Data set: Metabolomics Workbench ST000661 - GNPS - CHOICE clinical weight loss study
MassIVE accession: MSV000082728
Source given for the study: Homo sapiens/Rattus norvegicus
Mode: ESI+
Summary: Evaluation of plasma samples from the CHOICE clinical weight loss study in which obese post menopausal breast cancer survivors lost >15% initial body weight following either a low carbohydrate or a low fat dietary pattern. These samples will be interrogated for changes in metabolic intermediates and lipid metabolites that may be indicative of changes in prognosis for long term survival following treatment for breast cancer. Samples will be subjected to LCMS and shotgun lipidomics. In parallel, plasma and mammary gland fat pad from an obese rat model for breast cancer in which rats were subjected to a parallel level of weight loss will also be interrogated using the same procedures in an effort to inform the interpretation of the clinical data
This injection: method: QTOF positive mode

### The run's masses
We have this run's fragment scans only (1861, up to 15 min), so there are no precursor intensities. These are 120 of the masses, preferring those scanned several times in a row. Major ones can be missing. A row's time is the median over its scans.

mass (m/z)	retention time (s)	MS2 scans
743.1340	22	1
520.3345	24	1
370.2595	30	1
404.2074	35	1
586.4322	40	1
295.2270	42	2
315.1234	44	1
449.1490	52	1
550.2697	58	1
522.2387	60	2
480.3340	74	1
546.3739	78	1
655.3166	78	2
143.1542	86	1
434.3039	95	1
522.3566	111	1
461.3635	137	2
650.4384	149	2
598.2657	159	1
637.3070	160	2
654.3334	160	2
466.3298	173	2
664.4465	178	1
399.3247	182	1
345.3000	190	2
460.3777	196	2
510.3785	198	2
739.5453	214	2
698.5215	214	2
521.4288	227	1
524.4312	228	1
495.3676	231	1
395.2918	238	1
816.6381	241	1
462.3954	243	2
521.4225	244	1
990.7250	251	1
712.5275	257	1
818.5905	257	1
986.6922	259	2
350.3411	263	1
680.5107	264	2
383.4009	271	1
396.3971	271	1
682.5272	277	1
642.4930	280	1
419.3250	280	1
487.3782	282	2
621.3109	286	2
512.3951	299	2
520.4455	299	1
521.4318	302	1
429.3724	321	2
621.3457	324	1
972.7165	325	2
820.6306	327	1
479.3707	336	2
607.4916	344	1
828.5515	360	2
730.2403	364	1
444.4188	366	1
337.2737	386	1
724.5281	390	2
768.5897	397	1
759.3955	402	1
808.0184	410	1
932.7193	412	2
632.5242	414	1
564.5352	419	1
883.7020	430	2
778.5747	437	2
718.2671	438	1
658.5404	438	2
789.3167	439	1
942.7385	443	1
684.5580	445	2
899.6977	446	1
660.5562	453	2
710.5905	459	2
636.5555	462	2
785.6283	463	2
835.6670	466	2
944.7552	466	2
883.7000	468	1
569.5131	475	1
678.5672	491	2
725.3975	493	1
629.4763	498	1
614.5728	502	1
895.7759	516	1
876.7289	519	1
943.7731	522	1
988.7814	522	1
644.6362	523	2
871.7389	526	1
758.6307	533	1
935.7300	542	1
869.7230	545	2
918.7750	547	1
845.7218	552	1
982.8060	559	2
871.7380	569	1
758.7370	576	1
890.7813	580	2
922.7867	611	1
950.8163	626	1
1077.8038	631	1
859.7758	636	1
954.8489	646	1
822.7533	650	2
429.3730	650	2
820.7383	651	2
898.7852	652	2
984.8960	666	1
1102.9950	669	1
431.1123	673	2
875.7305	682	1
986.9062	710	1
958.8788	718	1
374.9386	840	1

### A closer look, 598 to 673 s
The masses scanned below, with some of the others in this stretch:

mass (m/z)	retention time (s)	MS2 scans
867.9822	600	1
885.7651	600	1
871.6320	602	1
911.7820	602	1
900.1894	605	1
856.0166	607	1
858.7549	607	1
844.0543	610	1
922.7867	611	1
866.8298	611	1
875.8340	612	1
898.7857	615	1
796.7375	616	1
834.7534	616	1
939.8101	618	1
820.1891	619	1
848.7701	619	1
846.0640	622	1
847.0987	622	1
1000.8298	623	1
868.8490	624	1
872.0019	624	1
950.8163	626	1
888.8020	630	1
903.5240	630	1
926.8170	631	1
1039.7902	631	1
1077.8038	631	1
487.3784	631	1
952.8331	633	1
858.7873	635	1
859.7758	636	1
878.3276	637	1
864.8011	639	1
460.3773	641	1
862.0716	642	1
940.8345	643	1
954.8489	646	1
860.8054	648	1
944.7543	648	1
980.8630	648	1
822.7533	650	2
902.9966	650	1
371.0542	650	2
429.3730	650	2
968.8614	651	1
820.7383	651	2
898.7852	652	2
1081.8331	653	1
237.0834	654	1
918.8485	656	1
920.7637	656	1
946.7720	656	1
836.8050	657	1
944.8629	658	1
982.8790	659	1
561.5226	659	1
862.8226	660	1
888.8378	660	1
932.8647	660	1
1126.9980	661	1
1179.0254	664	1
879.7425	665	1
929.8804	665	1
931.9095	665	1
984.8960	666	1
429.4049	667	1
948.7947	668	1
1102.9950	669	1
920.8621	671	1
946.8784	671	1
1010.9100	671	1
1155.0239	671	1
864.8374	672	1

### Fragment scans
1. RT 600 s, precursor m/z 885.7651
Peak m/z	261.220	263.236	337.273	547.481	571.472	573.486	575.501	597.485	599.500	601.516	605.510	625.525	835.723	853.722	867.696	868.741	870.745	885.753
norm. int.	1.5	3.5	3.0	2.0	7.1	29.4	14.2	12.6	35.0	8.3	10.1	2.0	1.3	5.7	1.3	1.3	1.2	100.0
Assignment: Ion formula probably C55H101N2O6+. Another ion of the same compound would help confirm this.
Peaks:
  599.500 C34H67N2O6+
  575.501 C32H67N2O6+
  571.472 C37H63O4+
  337.273 C21H37O3+
  263.236 C18H31O+

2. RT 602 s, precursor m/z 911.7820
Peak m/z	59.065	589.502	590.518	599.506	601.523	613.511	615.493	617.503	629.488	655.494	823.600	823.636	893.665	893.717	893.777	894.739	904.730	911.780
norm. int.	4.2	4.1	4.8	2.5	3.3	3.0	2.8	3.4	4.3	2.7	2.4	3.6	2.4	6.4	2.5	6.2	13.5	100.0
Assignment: Ion formula C57H103N2O6+; adduct and structure open. Another ion of the same compound would help confirm this.

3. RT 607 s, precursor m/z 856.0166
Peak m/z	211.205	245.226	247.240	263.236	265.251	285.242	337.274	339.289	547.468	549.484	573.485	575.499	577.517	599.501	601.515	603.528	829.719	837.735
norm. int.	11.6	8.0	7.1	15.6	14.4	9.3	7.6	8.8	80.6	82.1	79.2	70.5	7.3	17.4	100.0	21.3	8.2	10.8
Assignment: Unknown.

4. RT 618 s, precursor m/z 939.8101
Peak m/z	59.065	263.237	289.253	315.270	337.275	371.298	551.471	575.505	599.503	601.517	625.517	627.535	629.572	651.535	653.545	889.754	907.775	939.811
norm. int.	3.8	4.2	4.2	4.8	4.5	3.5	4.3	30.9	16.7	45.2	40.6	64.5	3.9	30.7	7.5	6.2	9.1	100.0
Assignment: Ion formula probably C59H107N2O6+. Another ion of the same compound would help confirm this.
Peaks:
  939.811 C59H107N2O6+ precursor
  653.545 C38H73N2O6+
  629.572 C38H77O6+
  575.505 C37H67O4+
  337.275 C21H37O3+
  315.270 C22H35O+
  289.253 C20H33O+
  263.237 C18H31O+

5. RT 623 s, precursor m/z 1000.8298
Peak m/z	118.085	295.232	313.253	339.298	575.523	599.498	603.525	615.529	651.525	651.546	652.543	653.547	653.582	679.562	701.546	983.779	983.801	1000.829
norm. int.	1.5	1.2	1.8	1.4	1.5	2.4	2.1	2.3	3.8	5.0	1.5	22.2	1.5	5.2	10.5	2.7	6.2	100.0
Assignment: Ion formula probably C65H110NO6+.

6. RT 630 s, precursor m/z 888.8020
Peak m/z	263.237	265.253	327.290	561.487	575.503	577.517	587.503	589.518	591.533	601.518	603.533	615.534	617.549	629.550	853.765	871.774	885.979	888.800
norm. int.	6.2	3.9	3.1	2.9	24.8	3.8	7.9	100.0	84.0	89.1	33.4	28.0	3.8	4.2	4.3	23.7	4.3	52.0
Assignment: triacylglycerol; TG 53:3; C56H102O6; [M+NH4]+. Sum composition; the individual chains are not resolved.
Peaks:
  888.800 C56H106NO6+ precursor
  871.774 C56H103O6+
  853.765 C56H101O5+
  629.550 C41H73O4+
  615.534 C40H71O4+
  603.533 C39H71O4+
  601.518 C39H69O4+
  591.533 C38H71O4+
  589.518 C38H69O4+
  587.503 C38H67O4+
  575.503 C37H67O4+
  263.237 C18H31O+

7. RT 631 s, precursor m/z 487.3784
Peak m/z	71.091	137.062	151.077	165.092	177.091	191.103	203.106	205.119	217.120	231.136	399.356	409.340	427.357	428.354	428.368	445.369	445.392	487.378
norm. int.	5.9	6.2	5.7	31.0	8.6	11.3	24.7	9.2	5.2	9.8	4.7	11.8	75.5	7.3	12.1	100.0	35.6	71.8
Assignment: Neutral losses: C2H2O to 445.369, C2H4O2 to 427.357.

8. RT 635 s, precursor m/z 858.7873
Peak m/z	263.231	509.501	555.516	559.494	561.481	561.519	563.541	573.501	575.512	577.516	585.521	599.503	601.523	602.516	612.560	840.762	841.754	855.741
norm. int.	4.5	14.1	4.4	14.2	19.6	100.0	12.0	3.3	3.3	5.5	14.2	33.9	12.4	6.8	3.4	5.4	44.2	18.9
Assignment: Ion formula probably C55H104NO5+. A better scan would help confirm this.

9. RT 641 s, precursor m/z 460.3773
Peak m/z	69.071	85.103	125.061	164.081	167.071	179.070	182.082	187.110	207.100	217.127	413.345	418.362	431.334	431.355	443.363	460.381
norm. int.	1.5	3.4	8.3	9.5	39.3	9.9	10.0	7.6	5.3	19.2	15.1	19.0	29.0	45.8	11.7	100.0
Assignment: Ion formula probably C29H50NO3+. A better scan would help confirm this.

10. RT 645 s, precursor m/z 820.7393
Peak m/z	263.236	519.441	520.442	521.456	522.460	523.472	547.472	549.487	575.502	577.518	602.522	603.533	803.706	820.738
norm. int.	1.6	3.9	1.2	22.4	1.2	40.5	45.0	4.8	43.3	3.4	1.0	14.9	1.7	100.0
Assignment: triacylglycerol; TG 48:2; C51H94O6; [M+NH4]+.
Peaks:
  820.738 C51H98NO6+ precursor
  603.533 C39H71O4+
  577.518 C37H69O4+
  575.502 C37H67O4+
  549.487 C35H65O4+
  547.472 C35H63O4+
  523.472 C33H63O4+
  521.456 C33H61O4+
  519.441 C33H59O4+

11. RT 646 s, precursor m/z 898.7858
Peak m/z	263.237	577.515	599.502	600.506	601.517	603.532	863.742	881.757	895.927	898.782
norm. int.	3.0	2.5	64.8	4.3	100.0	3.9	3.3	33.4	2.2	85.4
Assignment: [M+NH4]+ of TG 54:5, C57H100O6 (rule-based lipid annotation).
Peaks:
  898.782 C57H104NO6+ precursor
  881.757 C57H101O6+
  601.517 C39H69O4+
  599.502 C39H67O4+

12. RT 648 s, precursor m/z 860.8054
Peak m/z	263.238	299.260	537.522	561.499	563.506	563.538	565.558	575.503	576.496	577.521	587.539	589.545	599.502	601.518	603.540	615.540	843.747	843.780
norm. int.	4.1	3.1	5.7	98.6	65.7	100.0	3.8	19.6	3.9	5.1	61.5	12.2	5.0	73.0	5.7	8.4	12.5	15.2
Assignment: Ion formula probably C55H106NO5+.
Peaks:
  843.780 C55H103O5+
  587.539 C39H71O3+
  577.521 C37H69O4+
  575.503 C37H67O4+
  563.538 C37H71O3+
  563.506 C36H67O4+
  537.522 C35H69O3+
  263.238 C18H31O+

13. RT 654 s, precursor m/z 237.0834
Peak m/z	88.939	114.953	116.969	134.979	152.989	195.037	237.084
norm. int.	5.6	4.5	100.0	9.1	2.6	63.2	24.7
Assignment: Likely inorganic or metal-containing ion.

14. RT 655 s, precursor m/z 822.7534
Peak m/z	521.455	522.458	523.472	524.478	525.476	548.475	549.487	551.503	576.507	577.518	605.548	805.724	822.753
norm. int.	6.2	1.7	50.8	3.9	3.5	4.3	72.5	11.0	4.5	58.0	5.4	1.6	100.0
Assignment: triacylglycerol; TG 48:1; C51H96O6; [M+NH4]+.
Peaks:
  822.753 C51H100NO6+ precursor
  605.548 C39H73O4+
  577.518 C37H69O4+
  551.503 C35H67O4+
  549.487 C35H65O4+
  523.472 C33H63O4+
  521.455 C33H61O4+

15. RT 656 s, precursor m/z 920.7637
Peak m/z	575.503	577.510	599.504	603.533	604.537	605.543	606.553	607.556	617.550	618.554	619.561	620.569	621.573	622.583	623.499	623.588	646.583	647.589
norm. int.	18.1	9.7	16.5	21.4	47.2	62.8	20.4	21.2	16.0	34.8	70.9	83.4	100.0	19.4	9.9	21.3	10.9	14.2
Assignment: Ion formula probably C57H103NNaO6+. Another ion of the same compound would help confirm this.
Peaks:
  647.589 C41H77NO4+•
  623.499 C39H68NaO4+
  619.561 C38H76NaO4+

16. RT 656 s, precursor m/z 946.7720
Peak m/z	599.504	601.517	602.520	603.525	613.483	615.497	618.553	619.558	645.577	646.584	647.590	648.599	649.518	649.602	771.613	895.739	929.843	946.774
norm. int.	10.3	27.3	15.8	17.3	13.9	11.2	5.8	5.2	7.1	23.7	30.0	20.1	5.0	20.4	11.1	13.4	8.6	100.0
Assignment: Ion formula probably C57H104NO9+. A better scan would help confirm this.
Peaks:
  946.774 C57H104NO9+ precursor
  771.613 C48H83O7+
  647.590 C41H77NO4+•
  619.558 C39H73NO4+•
  615.497 C39H67O5+
  613.483 C39H65O5+
  603.525 C38H69NO4+•
  601.517 C39H69O4+
  599.504 C39H67O4+

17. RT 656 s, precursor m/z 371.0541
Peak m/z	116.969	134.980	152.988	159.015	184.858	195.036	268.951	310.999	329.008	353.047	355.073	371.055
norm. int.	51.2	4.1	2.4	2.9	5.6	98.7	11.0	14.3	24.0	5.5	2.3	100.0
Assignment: Likely metal adduct ion.

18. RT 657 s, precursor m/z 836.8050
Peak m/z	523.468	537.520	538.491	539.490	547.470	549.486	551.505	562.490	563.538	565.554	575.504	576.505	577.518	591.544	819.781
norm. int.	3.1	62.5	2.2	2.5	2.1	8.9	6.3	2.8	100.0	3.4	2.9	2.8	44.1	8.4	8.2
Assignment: Ion formula probably C53H106NO5+. A better scan would help confirm this.

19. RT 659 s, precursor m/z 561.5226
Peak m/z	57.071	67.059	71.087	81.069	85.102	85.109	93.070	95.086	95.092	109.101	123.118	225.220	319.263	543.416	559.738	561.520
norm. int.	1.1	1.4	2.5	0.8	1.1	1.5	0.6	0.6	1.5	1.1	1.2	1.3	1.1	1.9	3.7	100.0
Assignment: Low-mass fragments fit 109.101 C8H13+, 95.086 C7H11+, 93.070 C7H9+, 85.102 C6H13+.

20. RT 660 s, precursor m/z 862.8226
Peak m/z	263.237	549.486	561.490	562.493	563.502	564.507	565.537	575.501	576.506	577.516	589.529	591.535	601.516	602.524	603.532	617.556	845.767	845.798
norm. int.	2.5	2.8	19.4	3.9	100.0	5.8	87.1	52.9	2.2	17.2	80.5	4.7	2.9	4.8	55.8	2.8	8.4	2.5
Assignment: Ion formula probably C55H108NO5+.

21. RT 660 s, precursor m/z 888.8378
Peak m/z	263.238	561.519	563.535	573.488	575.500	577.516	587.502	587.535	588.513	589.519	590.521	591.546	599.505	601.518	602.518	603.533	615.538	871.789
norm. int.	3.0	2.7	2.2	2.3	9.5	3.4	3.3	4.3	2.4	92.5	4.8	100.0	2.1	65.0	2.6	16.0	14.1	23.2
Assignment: Ion formula C57H110NO5+; adduct and structure open. A better scan would help confirm this.

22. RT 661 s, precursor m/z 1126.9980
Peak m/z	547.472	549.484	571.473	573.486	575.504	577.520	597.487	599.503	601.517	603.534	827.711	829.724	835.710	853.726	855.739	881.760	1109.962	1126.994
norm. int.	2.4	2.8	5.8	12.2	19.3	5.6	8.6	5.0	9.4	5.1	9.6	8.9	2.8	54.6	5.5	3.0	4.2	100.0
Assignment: Ion formula probably C71H132NO8+. Class: Glycerolipids.
Peaks:
  1126.994 C71H132NO8+ precursor
  881.760 C57H101O6+
  853.726 C55H97O6+
  829.724 C53H97O6+
  827.711 C53H95O6+

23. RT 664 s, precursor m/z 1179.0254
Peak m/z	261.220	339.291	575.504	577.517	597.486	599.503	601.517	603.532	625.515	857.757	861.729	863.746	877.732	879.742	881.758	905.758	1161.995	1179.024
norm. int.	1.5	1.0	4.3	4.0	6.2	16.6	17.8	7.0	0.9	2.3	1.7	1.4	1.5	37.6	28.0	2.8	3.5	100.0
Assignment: Ion formula probably C75H136NO8+.
Chance of each structure for C75H132O8 [M+NH4]+:
  CCC=CCC=CCC=CCCCCCCCC(=O)OC(COC(=O)CCCCCCCC=CCC=CCCCCC)COC(=O)CCCCCC(CCCCCCCCCCC)OC(=O)CCCCCCCC=CCCCCCCCC (in silico), p=11%
  something else, p=89%
Peaks:
  1179.024 C75H136NO8+ precursor
  1161.995 C75H133O8+
  905.758 C59H101O6+
  881.758 C57H101O6+
  879.742 C57H99O6+
  857.757 C55H101O6+

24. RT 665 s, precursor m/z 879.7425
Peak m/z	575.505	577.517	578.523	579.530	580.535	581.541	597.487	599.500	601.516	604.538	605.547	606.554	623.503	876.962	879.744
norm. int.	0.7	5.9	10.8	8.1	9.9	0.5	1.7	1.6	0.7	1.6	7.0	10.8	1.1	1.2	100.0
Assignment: Ion formula probably C55H100NaO6+. The call may need more than this one scan.
Peaks:
  879.744 C55H100NaO6+ precursor
  623.503 C39H68NaO4+
  605.547 C37H74NaO4+
  599.500 C37H68NaO4+
  579.530 C35H72NaO4+

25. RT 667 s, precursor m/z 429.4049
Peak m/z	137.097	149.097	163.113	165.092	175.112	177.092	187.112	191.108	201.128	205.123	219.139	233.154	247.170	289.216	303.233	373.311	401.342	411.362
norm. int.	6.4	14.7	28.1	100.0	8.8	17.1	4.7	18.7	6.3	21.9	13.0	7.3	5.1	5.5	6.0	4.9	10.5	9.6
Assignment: Low-mass fragments fit 165.092 C10H13O2+, 163.113 C11H15O+, 149.097 C10H13O+, 137.097 C9H13O+.

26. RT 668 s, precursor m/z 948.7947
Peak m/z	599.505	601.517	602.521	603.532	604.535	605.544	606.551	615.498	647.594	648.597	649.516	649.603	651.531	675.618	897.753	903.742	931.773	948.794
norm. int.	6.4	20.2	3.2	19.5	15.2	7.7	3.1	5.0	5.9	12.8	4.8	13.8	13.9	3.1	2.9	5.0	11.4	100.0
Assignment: Neutral losses: NH3 to 931.773, C2H7N to 903.742.

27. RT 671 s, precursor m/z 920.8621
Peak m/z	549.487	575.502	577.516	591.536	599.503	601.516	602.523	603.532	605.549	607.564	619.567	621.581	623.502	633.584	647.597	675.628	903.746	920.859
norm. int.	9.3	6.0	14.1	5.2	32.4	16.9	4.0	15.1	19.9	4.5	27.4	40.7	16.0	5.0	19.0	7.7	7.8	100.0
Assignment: Lipid: TG 55:1 (C58H110O6, [M+NH4]+).
Peaks:
  920.859 C58H114NO6+ precursor
  675.628 C44H83O4+
  647.597 C42H79O4+
  633.584 C41H77O4+
  621.581 C40H77O4+
  619.567 C40H75O4+
  607.564 C39H75O4+
  605.549 C39H73O4+
  591.536 C38H71O4+
  549.487 C35H65O4+

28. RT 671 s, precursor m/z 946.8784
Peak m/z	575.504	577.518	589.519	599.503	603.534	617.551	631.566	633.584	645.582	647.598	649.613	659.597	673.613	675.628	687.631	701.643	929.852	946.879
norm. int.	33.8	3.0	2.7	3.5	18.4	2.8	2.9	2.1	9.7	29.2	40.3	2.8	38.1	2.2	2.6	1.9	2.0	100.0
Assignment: Lipid: TG 57:2 (C60H112O6, [M+NH4]+).
Peaks:
  946.879 C60H116NO6+ precursor
  929.852 C60H113O6+
  701.643 C46H85O4+
  687.631 C45H83O4+
  675.628 C44H83O4+
  673.613 C44H81O4+
  659.597 C43H79O4+
  649.613 C42H81O4+
  647.598 C42H79O4+
  645.582 C42H77O4+
  633.584 C41H77O4+
  631.566 C41H75O4+
  617.551 C40H73O4+
  603.534 C39H71O4+
  589.519 C38H69O4+
  577.518 C37H69O4+
  575.504 C37H67O4+

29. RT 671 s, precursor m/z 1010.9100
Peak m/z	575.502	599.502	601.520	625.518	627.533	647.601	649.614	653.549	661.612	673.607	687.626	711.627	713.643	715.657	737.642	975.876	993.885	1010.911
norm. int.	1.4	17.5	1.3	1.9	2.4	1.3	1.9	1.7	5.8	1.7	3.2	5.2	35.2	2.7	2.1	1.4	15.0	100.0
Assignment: triacylglycerol; TG 62:5; C65H116O6; [M+NH4]+.
Peaks:
  1010.911 C65H120NO6+ precursor
  993.885 C65H117O6+
  975.876 C65H115O5+
  737.642 C49H85O4+
  715.657 C47H87O4+
  713.643 C47H85O4+
  711.627 C47H83O4+
  687.626 C45H83O4+
  661.612 C43H81O4+
  653.549 C43H73O4+
  649.614 C42H81O4+
  627.533 C41H71O4+
  625.518 C41H69O4+
  599.502 C39H67O4+
  575.502 C37H67O4+

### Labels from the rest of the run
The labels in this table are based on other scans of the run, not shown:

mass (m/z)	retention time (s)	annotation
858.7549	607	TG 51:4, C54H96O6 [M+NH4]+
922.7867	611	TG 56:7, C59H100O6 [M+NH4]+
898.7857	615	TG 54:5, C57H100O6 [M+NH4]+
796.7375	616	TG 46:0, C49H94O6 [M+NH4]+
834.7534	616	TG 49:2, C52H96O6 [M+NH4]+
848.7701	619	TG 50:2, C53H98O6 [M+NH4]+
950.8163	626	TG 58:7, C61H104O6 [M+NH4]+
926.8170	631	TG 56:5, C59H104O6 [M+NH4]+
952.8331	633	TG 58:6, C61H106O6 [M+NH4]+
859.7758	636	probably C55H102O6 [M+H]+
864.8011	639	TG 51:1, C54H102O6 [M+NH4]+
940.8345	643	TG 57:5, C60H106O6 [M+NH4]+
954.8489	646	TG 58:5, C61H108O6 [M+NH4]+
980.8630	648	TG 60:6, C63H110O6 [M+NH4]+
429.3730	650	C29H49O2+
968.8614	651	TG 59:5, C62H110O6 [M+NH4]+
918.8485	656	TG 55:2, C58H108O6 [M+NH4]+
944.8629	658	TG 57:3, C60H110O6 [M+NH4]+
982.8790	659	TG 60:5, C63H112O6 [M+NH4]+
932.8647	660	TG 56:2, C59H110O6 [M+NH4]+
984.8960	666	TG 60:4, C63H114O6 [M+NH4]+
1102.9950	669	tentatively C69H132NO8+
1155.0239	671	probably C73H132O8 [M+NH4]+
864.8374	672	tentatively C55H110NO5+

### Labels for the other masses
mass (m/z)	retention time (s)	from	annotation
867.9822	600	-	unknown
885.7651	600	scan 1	tentatively C55H101N2O6+
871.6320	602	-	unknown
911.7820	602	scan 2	probably C57H103N2O6+
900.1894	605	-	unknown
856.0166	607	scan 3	unknown
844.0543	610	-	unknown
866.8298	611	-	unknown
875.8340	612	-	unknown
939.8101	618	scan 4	tentatively C59H107N2O6+
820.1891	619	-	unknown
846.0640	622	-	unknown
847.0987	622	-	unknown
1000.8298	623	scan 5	tentatively C65H110NO6+
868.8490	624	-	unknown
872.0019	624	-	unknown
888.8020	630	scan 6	TG 53:3, C56H102O6 [M+NH4]+
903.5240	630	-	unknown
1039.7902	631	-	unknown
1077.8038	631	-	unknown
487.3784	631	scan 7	unknown
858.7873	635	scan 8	tentatively C55H104NO5+
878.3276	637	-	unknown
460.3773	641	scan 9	tentatively C29H50NO3+
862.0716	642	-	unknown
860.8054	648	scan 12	tentatively C55H106NO5+
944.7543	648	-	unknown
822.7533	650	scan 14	TG 48:1, C51H96O6 [M+NH4]+
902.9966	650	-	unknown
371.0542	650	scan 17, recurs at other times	probably a metal adduct ion (perhaps background, or a peak's tail)
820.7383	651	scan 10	TG 48:2, C51H94O6 [M+NH4]+
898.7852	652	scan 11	TG 54:5, C57H100O6 [M+NH4]+
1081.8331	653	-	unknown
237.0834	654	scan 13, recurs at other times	probably an inorganic or metal-containing ion (perhaps background, or a peak's tail)
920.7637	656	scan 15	tentatively C57H103NNaO6+
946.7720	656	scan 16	tentatively C57H104NO9+
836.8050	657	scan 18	tentatively C53H106NO5+
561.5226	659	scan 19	unknown
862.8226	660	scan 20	tentatively C55H108NO5+
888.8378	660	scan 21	probably C57H110NO5+
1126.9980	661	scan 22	tentatively C71H132NO8+
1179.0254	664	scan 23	tentatively C75H136NO8+
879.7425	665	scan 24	tentatively C55H100NaO6+
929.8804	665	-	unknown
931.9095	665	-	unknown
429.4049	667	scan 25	unknown
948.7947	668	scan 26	unknown
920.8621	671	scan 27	TG 55:1, C58H110O6 [M+NH4]+
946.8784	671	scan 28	TG 57:2, C60H112O6 [M+NH4]+
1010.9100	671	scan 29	TG 62:5, C65H116O6 [M+NH4]+